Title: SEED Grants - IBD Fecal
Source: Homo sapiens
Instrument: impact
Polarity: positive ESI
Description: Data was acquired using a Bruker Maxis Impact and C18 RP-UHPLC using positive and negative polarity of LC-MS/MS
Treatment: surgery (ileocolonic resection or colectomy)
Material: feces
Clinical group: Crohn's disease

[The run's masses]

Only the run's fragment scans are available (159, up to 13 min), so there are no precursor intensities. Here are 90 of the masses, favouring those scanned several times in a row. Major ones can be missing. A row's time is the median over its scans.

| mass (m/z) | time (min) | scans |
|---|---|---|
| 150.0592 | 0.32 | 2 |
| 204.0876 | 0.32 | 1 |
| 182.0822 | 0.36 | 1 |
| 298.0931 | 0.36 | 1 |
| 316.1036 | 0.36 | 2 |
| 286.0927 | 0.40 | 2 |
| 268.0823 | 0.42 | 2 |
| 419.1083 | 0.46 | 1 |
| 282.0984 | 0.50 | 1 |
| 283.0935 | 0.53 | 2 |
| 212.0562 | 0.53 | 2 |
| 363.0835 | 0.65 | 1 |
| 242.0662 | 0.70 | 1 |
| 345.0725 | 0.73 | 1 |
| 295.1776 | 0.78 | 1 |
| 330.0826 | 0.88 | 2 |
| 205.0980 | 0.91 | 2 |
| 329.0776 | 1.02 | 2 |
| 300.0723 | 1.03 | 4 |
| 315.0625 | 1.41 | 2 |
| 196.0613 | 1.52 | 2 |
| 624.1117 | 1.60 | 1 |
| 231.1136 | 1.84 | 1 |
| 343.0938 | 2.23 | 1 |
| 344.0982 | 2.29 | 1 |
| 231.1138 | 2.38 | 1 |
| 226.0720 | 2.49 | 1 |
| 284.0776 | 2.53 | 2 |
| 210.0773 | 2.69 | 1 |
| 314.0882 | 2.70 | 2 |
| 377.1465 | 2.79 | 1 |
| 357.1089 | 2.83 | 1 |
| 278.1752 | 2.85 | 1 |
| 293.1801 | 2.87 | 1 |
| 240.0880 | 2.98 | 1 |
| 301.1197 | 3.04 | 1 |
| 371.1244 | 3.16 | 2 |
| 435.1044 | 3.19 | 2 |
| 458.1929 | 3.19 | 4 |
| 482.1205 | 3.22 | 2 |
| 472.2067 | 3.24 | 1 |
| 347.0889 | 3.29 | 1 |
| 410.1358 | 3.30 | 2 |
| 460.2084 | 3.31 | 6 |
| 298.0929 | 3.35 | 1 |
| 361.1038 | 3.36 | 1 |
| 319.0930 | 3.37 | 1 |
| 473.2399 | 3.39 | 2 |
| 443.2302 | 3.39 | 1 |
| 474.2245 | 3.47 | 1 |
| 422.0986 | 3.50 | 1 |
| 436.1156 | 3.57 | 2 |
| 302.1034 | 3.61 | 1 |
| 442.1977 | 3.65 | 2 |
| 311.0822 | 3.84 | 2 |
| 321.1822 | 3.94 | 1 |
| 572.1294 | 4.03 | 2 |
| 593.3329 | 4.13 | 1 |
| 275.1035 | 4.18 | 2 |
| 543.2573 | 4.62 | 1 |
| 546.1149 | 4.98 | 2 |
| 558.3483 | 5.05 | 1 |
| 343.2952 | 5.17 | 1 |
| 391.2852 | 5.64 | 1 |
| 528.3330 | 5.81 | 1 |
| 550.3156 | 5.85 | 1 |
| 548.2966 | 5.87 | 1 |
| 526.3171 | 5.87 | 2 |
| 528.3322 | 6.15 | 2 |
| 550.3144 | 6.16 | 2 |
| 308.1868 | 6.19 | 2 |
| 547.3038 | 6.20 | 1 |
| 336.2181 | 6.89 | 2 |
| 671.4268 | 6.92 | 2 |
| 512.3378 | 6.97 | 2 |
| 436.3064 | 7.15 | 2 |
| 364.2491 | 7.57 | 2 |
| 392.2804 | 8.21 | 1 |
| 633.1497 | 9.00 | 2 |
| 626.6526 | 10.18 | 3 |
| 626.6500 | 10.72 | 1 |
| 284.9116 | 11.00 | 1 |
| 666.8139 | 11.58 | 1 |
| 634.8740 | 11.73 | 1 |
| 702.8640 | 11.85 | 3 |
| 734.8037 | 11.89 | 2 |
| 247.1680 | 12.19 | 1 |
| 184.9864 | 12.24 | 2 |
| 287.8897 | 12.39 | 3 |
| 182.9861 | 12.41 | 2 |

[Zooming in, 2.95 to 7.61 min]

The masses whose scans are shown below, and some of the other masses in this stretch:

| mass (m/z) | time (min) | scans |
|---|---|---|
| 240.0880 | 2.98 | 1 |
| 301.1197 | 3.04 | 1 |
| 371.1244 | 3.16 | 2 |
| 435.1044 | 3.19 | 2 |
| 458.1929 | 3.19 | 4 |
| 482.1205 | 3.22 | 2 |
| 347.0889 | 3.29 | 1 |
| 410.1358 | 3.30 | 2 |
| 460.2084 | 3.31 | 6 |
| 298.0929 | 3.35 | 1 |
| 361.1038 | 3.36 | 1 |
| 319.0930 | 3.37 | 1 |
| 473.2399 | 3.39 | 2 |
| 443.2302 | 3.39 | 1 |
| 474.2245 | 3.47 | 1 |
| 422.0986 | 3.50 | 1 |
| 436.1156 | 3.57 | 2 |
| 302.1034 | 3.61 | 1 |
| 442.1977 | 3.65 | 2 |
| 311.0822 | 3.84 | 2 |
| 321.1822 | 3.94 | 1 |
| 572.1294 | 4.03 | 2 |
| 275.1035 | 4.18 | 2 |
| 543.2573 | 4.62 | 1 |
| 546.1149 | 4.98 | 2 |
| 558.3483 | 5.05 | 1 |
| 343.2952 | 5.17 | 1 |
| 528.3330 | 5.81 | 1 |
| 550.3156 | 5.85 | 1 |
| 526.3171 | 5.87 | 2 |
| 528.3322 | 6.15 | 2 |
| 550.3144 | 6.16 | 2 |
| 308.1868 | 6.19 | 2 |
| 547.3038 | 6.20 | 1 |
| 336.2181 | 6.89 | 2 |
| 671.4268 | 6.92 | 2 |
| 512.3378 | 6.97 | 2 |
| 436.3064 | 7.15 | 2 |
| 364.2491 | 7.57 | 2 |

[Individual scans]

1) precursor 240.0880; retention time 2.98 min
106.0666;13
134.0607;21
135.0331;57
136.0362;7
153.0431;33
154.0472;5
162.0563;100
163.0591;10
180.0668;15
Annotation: C11H14NO5+; most likely C11H13NO5 as [M+H]+. No structure assigned. Confidence 1.00. Class: Carboxylic acids and derivatives.
Assigned peaks:
106.0666 C7H8N+
134.0607 C8H8NO+
162.0563 C9H8NO2+
180.0668 C9H10NO3+

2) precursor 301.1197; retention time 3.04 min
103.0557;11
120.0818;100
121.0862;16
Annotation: C16H17N2O4+; most likely C16H16N2O4 as [M+H]+. No structure assigned. Confidence 0.97. Class: Carboxylic acids and derivatives.
Candidates for C16H16N2O4 [M+H]+, with the chance of each:
0.23 NC(Cc1ccccc1)C(=O)Nc1ccc(O)c(C(=O)O)c1 (in silico)
0.77 something else
Assigned peaks:
103.0557 C8H7+
120.0818 C8H10N+

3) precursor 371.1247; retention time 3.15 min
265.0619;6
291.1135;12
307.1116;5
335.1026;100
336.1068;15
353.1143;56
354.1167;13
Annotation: Composition C19H19N2O6+; not identified further. Confidence 0.95.
Assigned peaks:
265.0619 C15H9N2O3+
291.1135 C18H15N2O2+
307.1116 C18H15N2O3+
335.1026 C19H15N2O4+
353.1143 C19H17N2O5+

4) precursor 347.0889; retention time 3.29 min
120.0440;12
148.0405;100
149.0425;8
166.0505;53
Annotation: C16H15N2O7+; most likely C16H14N2O7 as [M+H]+. No structure assigned. Confidence 0.98.
Assigned peaks:
120.0440 C7H6NO+
148.0405 C8H6NO2+
166.0505 C8H8NO3+

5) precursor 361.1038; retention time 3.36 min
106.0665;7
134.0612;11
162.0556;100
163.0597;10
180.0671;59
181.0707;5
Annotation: C17H17N2O7+; most likely C17H16N2O7 as [M+H]+. No structure assigned. Confidence 0.91.
Assigned peaks:
106.0665 C7H8N+
134.0612 C8H8NO+
162.0556 C9H8NO2+
180.0671 C9H10NO3+

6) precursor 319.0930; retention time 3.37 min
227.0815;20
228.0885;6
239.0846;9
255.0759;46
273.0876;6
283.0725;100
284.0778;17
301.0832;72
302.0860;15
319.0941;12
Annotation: C15H15N2O6+; most likely C15H14N2O6 as [M+H]+. No structure assigned. Confidence 0.98.
Assigned peaks:
227.0815 C13H11N2O2+
239.0846 C14H11N2O2+
273.0876 C14H13N2O4+
283.0725 C15H11N2O4+
301.0832 C15H13N2O5+
319.0941 C15H15N2O6+ (precursor)

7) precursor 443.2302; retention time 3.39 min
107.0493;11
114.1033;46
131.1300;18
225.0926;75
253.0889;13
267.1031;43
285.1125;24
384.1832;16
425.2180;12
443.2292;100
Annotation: C23H31N4O5+; most likely C23H30N4O5 as [M+H]+. No structure assigned. Confidence 0.91.
Assigned peaks:
107.0493 C7H7O+
114.1033 C5H12N3+
131.1300 C5H15N4+
225.0926 C15H13O2+
253.0889 C16H13O3+
267.1031 C17H15O3+
285.1125 C17H17O4+
384.1832 C22H26NO5+
425.2180 C23H29N4O4+
443.2292 C23H31N4O5+ (precursor)

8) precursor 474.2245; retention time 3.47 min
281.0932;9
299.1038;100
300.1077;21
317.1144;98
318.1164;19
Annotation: Composition C24H32N3O7+; not identified further. Confidence 0.96.
Assigned peaks:
281.0932 C16H13N2O3+
299.1038 C16H15N2O4+
317.1144 C16H17N2O5+

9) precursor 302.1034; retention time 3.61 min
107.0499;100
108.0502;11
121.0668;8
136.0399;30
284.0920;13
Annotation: C16H16NO5+; most likely C16H15NO5 as [M+H]+. No structure assigned. Confidence 0.95. Class: Benzene and substituted derivatives.
Assigned peaks:
107.0499 C7H7O+
121.0668 C8H9O+
136.0399 C7H6NO2+
284.0920 C16H14NO4+

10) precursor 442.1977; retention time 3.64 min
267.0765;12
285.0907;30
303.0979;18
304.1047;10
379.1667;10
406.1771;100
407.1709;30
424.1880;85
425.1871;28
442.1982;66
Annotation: C23H28N3O6+; most likely C23H27N3O6 as [M+H]+. No structure assigned. Confidence 0.87.
Assigned peaks:
267.0765 C15H11N2O3+
303.0979 C15H15N2O5+
379.1667 C22H23N2O4+
406.1771 C23H24N3O4+
424.1880 C23H26N3O5+
442.1982 C23H28N3O6+ (precursor)

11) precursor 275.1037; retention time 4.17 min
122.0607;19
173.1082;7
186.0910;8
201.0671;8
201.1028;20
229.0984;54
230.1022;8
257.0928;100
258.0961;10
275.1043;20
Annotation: C14H15N2O4+; most likely C14H14N2O4 as [M+H]+. No structure assigned. Confidence 0.95. Class: Pyridines and derivatives.
Assigned peaks:
122.0607 C7H8NO+
173.1082 C11H13N2+
186.0910 C12H12NO+
201.0671 C11H9N2O2+
201.1028 C12H13N2O+
229.0984 C13H13N2O2+
257.0928 C14H13N2O3+
275.1043 C14H15N2O4+ (precursor)

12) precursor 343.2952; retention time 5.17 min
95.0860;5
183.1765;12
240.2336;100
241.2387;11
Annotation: Composition C19H39N2O3+; not identified further. Confidence 1.00. Class: Carboxylic acids and derivatives.
Assigned peaks:
95.0860 C7H11+
183.1765 C12H23O+
240.2336 C15H30NO+

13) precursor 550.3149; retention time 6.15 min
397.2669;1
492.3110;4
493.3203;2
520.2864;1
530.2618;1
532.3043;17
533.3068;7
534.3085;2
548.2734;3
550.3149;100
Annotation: C31H45NNaO6+; most likely C31H45NO6 as [M+Na]+. No structure assigned. Confidence 0.97. Class: Steroids and steroid derivatives.
Candidates for C31H45NO6 [M+Na]+, with the chance of each:
0.11 CC(CCC(=O)Nc1ccc(O)c(C(=O)O)c1)C1CCC2C3C(O)CC4CC(O)CCC4(C)C3CCC12C
0.11 CC(CCC(=O)Nc1ccc(O)c(C(=O)O)c1)C1CCC2C3CCC4CC(O)CCC4(C)C3CC(O)C12C (in silico)
0.03 CC(CCC(=O)c1ccc(O)c(C(=O)O)c1N)C1CCC2C3C(O)CC4CC(O)CCC4(C)C3CCC12C
0.75 something else
Assigned peaks:
532.3043 C31H43NNaO5+
550.3149 C31H45NNaO6+ (precursor)

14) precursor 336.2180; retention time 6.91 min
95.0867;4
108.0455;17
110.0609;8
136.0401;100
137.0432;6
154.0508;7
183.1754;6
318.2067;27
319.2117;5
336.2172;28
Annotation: Composition C19H30NO4+; not identified further. Confidence 1.00. Class: Benzene and substituted derivatives.
Assigned peaks:
95.0867 C7H11+
108.0455 C6H6NO+
110.0609 C6H8NO+
136.0401 C7H6NO2+
154.0508 C7H8NO3+
183.1754 C12H23O+
318.2067 C19H28NO3+
336.2172 C19H30NO4+ (precursor)

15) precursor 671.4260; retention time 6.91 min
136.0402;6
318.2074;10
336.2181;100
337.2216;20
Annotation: Composition C38H59N2O8+; not identified further. Confidence 1.00. Class: Benzene and substituted derivatives.
Assigned peaks:
136.0402 C7H6NO2+
318.2074 C19H28NO3+
336.2181 C19H30NO4+

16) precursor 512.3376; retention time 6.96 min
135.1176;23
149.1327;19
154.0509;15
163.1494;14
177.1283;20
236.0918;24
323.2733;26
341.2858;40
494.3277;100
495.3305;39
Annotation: C31H46NO5+; most likely C31H45NO5 as [M+H]+. No structure assigned. Confidence 0.98. Class: Steroids and steroid derivatives.
Candidates for C31H45NO5 [M+H]+, with the chance of each:
0.20 CC(CCC(=O)Nc1ccc(O)c(C(=O)O)c1)C1CCC2C3CCC4CC(O)CCC4(C)C3CCC12C (in silico)
0.05 CC(CCC(=O)Nc1ccc(O)c(C(=O)O)c1)C1CCC2C3C(O)CC4CCCCC4(C)C3CCC12C
0.75 something else
Assigned peaks:
135.1176 C10H15+
149.1327 C11H17+
154.0509 C7H8NO3+
163.1494 C12H19+
177.1283 C12H17O+
236.0918 C12H14NO4+
323.2733 C24H35+
341.2858 C24H37O+
494.3277 C31H44NO4+

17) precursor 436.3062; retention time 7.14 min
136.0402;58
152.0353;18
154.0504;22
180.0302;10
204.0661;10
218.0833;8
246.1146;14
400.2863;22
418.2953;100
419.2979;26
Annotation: Composition C25H42NO5+; not identified further. Confidence 1.00. Class: Benzene and substituted derivatives.
Assigned peaks:
136.0402 C7H6NO2+
152.0353 C7H6NO3+
154.0504 C7H8NO3+
180.0302 C8H6NO4+
204.0661 C11H10NO3+
218.0833 C12H12NO3+
400.2863 C25H38NO3+
418.2953 C25H40NO4+

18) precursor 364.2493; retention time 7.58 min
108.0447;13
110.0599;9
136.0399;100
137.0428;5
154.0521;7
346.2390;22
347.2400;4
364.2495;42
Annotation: Composition C21H34NO4+; not identified further. Confidence 1.00. Class: Benzene and substituted derivatives.
Assigned peaks:
108.0447 C6H6NO+
110.0599 C6H8NO+
136.0399 C7H6NO2+
154.0521 C7H8NO3+
346.2390 C21H32NO3+
364.2495 C21H34NO4+ (precursor)

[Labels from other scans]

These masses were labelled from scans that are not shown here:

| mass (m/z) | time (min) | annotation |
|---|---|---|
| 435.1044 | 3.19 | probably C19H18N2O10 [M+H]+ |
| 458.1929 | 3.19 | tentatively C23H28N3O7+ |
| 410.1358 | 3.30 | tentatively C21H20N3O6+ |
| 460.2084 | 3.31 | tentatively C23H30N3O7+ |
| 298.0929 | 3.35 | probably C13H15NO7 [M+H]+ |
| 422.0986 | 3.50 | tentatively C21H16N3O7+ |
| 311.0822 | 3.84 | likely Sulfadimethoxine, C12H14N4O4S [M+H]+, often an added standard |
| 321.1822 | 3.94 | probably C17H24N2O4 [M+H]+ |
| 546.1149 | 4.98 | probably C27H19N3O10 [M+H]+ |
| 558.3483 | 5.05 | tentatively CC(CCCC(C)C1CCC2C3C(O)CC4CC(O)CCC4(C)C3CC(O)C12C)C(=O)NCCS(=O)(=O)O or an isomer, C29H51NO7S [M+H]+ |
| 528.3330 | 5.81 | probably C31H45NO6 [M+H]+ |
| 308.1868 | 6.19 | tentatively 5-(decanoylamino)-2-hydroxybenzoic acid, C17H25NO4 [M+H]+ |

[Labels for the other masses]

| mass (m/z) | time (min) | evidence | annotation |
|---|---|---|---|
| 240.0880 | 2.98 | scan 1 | probably C11H13NO5 [M+H]+ |
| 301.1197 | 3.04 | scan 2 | probably C16H16N2O4 [M+H]+ |
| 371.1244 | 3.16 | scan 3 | C19H19N2O6+ |
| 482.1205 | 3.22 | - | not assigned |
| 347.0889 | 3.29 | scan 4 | probably C16H14N2O7 [M+H]+ |
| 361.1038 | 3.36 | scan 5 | probably C17H16N2O7 [M+H]+ |
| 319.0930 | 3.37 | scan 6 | probably C15H14N2O6 [M+H]+ |
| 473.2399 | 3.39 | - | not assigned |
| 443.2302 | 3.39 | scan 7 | probably C23H30N4O5 [M+H]+ |
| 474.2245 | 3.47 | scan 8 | C24H32N3O7+ |
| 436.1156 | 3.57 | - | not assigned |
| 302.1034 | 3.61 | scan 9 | probably C16H15NO5 [M+H]+ |
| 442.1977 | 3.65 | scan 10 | probably C23H27N3O6 [M+H]+ |
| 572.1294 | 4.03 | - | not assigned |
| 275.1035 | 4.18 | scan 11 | probably C14H14N2O4 [M+H]+ |
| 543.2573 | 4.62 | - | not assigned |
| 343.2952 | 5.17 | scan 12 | C19H39N2O3+ |
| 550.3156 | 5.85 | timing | probably [M+Na]+ of the molecule that gives 528.3330 (C31H45NO6) |
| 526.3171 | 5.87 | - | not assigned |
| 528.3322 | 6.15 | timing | probably [M+H]+ of the molecule that gives 550.3144 (C31H45NO6) |
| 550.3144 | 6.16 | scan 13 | probably C31H45NO6 [M+Na]+ |
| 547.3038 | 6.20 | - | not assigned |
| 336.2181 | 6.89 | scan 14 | C19H30NO4+ |
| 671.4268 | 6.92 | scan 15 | C38H59N2O8+ |
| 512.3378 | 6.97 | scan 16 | probably C31H45NO5 [M+H]+ |
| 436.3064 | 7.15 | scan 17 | C25H42NO5+ |
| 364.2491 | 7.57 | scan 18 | C21H34NO4+ |

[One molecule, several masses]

- At 5.81 min, 2 masses probably come from one molecule, C31H45NO6: 528.3330 [M+H]+ and 550.3156 [M+Na]+.
- At 6.16 min, 2 masses probably come from one molecule, C31H45NO6: 550.3144 [M+Na]+ and 528.3322 [M+H]+.